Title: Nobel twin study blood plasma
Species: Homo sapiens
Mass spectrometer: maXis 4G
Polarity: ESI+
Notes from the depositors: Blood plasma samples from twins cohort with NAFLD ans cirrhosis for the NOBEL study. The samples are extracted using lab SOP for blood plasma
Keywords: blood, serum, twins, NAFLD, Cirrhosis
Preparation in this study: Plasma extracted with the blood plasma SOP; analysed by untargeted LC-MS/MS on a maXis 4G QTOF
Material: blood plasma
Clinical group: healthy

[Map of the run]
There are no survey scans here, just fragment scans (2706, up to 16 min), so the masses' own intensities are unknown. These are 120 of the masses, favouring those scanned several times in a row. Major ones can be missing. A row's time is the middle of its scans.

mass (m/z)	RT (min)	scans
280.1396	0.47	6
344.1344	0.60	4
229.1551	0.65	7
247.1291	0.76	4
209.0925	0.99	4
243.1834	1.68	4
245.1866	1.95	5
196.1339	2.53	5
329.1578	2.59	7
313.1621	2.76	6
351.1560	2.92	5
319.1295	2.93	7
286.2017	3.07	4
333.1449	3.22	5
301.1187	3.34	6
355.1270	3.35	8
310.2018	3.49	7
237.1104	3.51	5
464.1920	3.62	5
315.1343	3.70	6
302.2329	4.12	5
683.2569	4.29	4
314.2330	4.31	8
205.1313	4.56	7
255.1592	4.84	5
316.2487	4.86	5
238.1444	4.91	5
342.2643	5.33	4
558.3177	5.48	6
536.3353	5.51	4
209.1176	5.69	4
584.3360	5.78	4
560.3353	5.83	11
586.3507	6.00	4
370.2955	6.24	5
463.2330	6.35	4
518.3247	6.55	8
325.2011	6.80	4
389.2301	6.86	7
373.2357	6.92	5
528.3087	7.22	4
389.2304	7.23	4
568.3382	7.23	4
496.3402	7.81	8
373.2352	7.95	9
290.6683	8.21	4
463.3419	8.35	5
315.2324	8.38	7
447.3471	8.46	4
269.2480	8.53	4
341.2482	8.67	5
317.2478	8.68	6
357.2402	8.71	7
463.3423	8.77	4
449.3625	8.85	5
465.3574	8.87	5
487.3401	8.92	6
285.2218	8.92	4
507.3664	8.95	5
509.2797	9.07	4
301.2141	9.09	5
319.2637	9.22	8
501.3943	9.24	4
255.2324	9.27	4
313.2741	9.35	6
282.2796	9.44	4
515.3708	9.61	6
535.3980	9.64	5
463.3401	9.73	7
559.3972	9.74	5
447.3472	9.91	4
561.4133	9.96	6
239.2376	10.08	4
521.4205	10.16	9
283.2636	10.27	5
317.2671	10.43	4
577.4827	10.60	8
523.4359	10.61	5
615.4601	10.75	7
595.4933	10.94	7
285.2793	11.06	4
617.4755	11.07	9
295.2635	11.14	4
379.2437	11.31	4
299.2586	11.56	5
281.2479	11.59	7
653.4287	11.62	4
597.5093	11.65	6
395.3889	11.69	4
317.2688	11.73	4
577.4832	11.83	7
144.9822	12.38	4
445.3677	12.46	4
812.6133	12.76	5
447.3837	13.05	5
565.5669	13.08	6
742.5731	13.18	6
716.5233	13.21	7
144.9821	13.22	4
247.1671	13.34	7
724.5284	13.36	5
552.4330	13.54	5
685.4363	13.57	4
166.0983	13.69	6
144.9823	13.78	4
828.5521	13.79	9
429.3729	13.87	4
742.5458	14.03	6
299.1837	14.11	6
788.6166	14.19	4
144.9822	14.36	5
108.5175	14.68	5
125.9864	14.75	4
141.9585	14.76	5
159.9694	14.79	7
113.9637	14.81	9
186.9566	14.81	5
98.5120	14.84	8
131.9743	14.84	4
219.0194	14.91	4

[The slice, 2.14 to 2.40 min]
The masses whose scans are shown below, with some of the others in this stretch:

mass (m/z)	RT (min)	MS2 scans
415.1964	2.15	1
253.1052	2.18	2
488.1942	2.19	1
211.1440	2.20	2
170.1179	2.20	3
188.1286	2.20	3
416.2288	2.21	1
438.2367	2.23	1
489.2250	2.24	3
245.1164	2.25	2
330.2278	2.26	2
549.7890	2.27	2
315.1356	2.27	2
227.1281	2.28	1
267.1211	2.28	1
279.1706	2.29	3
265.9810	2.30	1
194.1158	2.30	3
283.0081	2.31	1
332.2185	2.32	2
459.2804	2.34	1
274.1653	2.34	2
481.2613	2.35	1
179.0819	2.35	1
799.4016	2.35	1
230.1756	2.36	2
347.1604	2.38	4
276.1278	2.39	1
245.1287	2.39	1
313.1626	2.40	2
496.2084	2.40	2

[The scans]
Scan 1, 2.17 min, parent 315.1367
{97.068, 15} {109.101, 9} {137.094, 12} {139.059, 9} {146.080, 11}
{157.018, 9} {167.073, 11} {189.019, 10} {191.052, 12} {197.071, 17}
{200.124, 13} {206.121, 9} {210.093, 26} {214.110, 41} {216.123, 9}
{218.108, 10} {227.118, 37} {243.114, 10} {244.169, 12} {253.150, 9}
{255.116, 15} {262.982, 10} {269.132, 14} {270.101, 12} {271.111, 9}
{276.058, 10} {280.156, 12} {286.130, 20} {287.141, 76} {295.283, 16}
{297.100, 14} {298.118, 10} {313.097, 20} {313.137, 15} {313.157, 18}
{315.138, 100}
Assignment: Precursor loses CO to 287.141, CH2O2 to 269.132, C2H4O2 to 255.116. Small ions: 109.101 C8H13+. No confident formula. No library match.

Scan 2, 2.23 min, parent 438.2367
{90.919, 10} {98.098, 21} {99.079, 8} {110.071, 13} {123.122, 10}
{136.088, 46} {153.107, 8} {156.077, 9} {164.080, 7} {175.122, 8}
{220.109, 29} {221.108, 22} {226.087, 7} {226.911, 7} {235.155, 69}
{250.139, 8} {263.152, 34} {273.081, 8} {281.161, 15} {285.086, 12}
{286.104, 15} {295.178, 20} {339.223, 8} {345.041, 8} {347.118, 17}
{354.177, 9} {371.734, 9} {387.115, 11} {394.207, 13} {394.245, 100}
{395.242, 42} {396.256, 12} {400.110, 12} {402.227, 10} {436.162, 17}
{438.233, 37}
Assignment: Small ions: 156.077 C6H10N3O2+, 110.071 C5H8N3+. No confident formula. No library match.

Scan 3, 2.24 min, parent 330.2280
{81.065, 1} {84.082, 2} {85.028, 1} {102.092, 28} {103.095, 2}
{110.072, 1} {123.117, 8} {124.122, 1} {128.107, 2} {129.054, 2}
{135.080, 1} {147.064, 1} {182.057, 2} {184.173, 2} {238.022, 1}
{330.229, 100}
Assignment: Best ion formula, uncertain: C17H32NO5+. A better scan would help confirm this.
Fragment ions:
102.092: C5H12NO+
123.117: C9H15+
128.107: C7H14NO+
330.229: C17H32NO5+ precursor

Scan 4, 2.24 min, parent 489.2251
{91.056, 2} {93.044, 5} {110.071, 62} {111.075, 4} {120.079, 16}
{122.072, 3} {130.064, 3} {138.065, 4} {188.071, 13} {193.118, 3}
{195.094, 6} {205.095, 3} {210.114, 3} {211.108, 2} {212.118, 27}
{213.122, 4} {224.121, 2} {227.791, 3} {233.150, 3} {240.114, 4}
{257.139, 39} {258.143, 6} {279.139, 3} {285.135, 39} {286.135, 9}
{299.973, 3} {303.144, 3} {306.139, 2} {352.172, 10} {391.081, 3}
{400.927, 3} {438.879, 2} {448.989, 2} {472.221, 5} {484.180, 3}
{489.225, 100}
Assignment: Tentatively NC(Cc1cnc[nH]1)C(=O)NC(Cc1ccccc1)C(=O)NC(Cc1c[nH]c2ccccc12)C(=O)O or a related isomer (C26H28N6O4, [M+H]+). Likely class: Polypeptides.
Fragment ions:
93.044: C5H5N2+
110.071: C5H8N3+
122.072: C6H8N3+
188.071: C11H10NO2+
212.118: C13H14N3+
240.114: C14H14N3O+
257.139: C14H17N4O+
279.139: C19H19O2+
285.135: C15H17N4O2+
286.135: C19H16N3+
303.144: C15H19N4O3+
489.225: C26H29N6O4+ precursor
Possible structures for C26H28N6O4 [M+H]+ (probability):
NC(Cc1cnc[nH]1)C(=O)NC(Cc1ccccc1)C(=O)NC(Cc1c[nH]c2ccccc12)C(=O)O 28%
NC(Cc1ccccc1)C(=O)NC(Cc1cnc[nH]1)C(=O)NC(Cc1c[nH]c2ccccc12)C(=O)O 17%
not listed 55%

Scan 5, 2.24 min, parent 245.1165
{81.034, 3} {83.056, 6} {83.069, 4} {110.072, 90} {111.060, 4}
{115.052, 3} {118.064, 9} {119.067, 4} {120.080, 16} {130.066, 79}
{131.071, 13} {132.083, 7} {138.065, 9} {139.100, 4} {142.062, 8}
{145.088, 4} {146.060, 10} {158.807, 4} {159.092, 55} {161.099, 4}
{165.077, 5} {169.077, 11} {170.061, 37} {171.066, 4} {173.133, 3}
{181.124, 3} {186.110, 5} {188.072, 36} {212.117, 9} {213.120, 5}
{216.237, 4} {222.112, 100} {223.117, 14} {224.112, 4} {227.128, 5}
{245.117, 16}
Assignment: No confident formula. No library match.

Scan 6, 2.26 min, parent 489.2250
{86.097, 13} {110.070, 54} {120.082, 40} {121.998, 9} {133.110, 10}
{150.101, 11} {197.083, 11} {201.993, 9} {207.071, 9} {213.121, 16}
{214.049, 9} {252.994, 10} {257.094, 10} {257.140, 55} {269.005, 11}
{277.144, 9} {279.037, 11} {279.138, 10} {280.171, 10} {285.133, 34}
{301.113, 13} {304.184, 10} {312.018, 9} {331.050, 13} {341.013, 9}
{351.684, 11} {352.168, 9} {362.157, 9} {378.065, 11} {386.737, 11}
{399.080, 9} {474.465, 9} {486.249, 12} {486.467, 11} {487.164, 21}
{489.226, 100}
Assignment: Best ion formula, uncertain: C26H29N6O4+.

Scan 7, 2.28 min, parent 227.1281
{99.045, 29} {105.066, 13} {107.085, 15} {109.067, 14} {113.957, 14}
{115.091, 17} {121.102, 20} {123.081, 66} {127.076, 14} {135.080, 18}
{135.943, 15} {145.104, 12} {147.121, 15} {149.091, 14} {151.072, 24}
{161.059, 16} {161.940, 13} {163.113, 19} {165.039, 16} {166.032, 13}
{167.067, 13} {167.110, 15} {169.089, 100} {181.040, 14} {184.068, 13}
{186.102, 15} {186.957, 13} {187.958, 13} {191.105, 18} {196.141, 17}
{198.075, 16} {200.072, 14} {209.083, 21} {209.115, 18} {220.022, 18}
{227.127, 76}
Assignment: Ion formula C12H19O4+; adduct and structure open. Some main peaks are unassigned, so the spectrum may be mixed.

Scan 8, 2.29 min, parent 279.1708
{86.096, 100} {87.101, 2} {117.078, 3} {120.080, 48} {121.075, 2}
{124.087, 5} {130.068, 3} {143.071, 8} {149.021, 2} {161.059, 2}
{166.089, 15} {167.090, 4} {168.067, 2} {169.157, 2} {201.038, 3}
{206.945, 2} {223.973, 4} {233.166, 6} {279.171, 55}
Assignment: Likely formula C15H22N2O3 ([M+H]+, ion C15H23N2O3+). A better scan would help confirm this.
Fragment ions:
86.096: C5H12N+
120.080: C8H10N+
143.071: C7H11O3+
233.166: C14H21N2O+
279.171: C15H23N2O3+ precursor

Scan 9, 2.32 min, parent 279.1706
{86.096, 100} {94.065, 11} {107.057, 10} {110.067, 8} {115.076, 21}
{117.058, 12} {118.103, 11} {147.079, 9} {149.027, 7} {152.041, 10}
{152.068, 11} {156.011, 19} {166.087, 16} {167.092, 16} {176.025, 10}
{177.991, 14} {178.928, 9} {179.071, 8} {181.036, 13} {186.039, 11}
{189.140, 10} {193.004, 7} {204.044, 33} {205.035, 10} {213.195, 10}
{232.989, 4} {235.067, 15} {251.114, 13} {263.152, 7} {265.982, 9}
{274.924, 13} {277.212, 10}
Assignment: Likely formula C15H22N2O3 ([M+H]+, ion C15H23N2O3+).

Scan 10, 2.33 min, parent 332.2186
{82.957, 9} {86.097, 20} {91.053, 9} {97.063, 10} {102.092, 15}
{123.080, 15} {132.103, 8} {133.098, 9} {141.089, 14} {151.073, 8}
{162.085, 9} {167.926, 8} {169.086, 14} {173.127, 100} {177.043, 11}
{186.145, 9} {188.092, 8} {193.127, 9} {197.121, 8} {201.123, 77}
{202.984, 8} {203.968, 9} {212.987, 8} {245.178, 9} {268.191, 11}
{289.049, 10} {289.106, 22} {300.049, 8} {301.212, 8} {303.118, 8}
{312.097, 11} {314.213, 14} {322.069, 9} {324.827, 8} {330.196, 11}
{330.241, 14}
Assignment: Best ion formula, uncertain: C15H30N3O5+.

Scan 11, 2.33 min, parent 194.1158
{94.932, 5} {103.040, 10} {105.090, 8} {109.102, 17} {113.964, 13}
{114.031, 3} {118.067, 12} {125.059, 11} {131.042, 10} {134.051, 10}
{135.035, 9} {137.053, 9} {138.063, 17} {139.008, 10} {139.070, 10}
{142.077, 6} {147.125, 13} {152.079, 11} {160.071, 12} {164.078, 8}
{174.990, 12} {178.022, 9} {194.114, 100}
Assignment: Best ion formula, uncertain: C9H17NNaO2+. This ion alone may not settle the call.

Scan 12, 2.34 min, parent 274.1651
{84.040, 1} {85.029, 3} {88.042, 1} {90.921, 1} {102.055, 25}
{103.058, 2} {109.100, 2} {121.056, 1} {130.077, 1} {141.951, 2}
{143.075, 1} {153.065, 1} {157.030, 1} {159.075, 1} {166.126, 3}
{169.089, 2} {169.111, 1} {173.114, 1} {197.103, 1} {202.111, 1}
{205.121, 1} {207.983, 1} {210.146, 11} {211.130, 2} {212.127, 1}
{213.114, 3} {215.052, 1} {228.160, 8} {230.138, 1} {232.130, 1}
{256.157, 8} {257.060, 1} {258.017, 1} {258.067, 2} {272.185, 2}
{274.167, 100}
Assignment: Likely formula C13H23NO5 ([M+H]+, ion C13H24NO5+).
Fragment ions:
85.029: C4H5O2+
102.055: C4H8NO2+
109.100: C8H13+
228.160: C12H22NO3+
274.167: C13H24NO5+ precursor

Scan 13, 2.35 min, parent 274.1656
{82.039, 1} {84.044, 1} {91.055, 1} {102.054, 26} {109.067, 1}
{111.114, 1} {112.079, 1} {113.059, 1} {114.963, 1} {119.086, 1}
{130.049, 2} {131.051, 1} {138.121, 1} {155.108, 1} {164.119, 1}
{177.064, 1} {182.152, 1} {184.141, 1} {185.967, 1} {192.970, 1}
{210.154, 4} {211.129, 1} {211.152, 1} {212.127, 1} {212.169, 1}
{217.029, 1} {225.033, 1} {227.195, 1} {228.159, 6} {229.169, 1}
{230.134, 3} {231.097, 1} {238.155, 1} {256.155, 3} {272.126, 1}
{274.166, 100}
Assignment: Likely formula C13H23NO5 ([M+H]+, ion C13H24NO5+).
Fragment ions:
84.044: C4H6NO+
102.054: C4H8NO2+
228.159: C12H22NO3+
256.155: C13H22NO4+
274.166: C13H24NO5+ precursor

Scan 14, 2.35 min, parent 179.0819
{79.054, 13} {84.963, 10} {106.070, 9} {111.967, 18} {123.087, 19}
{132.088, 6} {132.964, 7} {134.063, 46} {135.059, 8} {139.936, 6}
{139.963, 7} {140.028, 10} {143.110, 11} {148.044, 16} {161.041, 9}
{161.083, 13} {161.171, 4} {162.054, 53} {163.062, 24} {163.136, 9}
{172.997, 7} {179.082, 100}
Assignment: Best ion formula, uncertain: C9H11N2O2+. This spectrum alone may not be enough to confirm it.

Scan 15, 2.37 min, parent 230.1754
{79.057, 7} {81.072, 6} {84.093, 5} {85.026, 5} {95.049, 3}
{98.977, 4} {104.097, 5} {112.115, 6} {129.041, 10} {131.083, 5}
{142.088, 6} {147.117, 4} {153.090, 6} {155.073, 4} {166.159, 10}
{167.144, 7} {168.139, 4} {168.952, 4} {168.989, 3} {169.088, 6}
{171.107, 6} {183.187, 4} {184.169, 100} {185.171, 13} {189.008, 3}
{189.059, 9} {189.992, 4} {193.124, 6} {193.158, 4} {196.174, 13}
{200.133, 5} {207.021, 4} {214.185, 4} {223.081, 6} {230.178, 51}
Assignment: Precursor loses CH2O2 to 184.169. Formula candidates: C12H24NO3+ 0.71. Top candidate: [M+H]+ of C12H23NO3. Assuming C12H24NO3+: fragment formulas: 184.169 C11H22NO+, 168.139 C10H18NO+, 167.144 C11H19O+, 166.159 C11H20N+, 147.117 C11H15+. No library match.

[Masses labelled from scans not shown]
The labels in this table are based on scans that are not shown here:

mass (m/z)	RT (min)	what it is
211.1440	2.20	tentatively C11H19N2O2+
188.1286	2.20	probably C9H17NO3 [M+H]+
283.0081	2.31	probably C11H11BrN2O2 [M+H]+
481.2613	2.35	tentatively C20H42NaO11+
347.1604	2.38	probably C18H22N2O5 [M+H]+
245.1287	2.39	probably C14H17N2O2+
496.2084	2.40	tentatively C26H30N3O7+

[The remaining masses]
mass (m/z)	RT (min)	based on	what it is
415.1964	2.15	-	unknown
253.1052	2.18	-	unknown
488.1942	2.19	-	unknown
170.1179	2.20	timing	probably [M+H-H2O]+ of the molecule that gives 188.1286 (C9H17NO3)
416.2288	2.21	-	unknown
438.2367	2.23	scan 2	unknown
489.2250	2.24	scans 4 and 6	tentatively NC(Cc1cnc[nH]1)C(=O)NC(Cc1ccccc1)C(=O)NC(Cc1c[nH]c2ccccc12)C(=O)O or an isomer, C26H28N6O4 [M+H]+
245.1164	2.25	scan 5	unknown
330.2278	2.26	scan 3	tentatively C17H32NO5+
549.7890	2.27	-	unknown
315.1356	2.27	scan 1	unknown
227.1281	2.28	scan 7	probably C12H19O4+ (the spectrum may be mixed)
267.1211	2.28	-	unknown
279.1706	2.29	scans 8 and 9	probably C15H22N2O3 [M+H]+
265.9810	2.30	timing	probably [M+H-NH3]+ of the molecule that gives 283.0081 (C11H11BrN2O2)
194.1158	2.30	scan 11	tentatively C9H17NNaO2+
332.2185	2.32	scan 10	tentatively C15H30N3O5+
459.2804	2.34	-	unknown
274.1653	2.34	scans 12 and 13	probably C13H23NO5 [M+H]+
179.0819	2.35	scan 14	tentatively C9H11N2O2+
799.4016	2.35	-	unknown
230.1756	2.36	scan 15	unknown
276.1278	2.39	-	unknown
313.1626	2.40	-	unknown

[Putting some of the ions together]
- At 2.20 min, 2 masses probably come from one molecule, C9H17NO3: 188.1286 [M+H]+ and 170.1179 [M+H-H2O]+.
- At 2.31 min, 2 masses probably come from one molecule, C11H11BrN2O2: 283.0081 [M+H]+ and 265.9810 [M+H-NH3]+.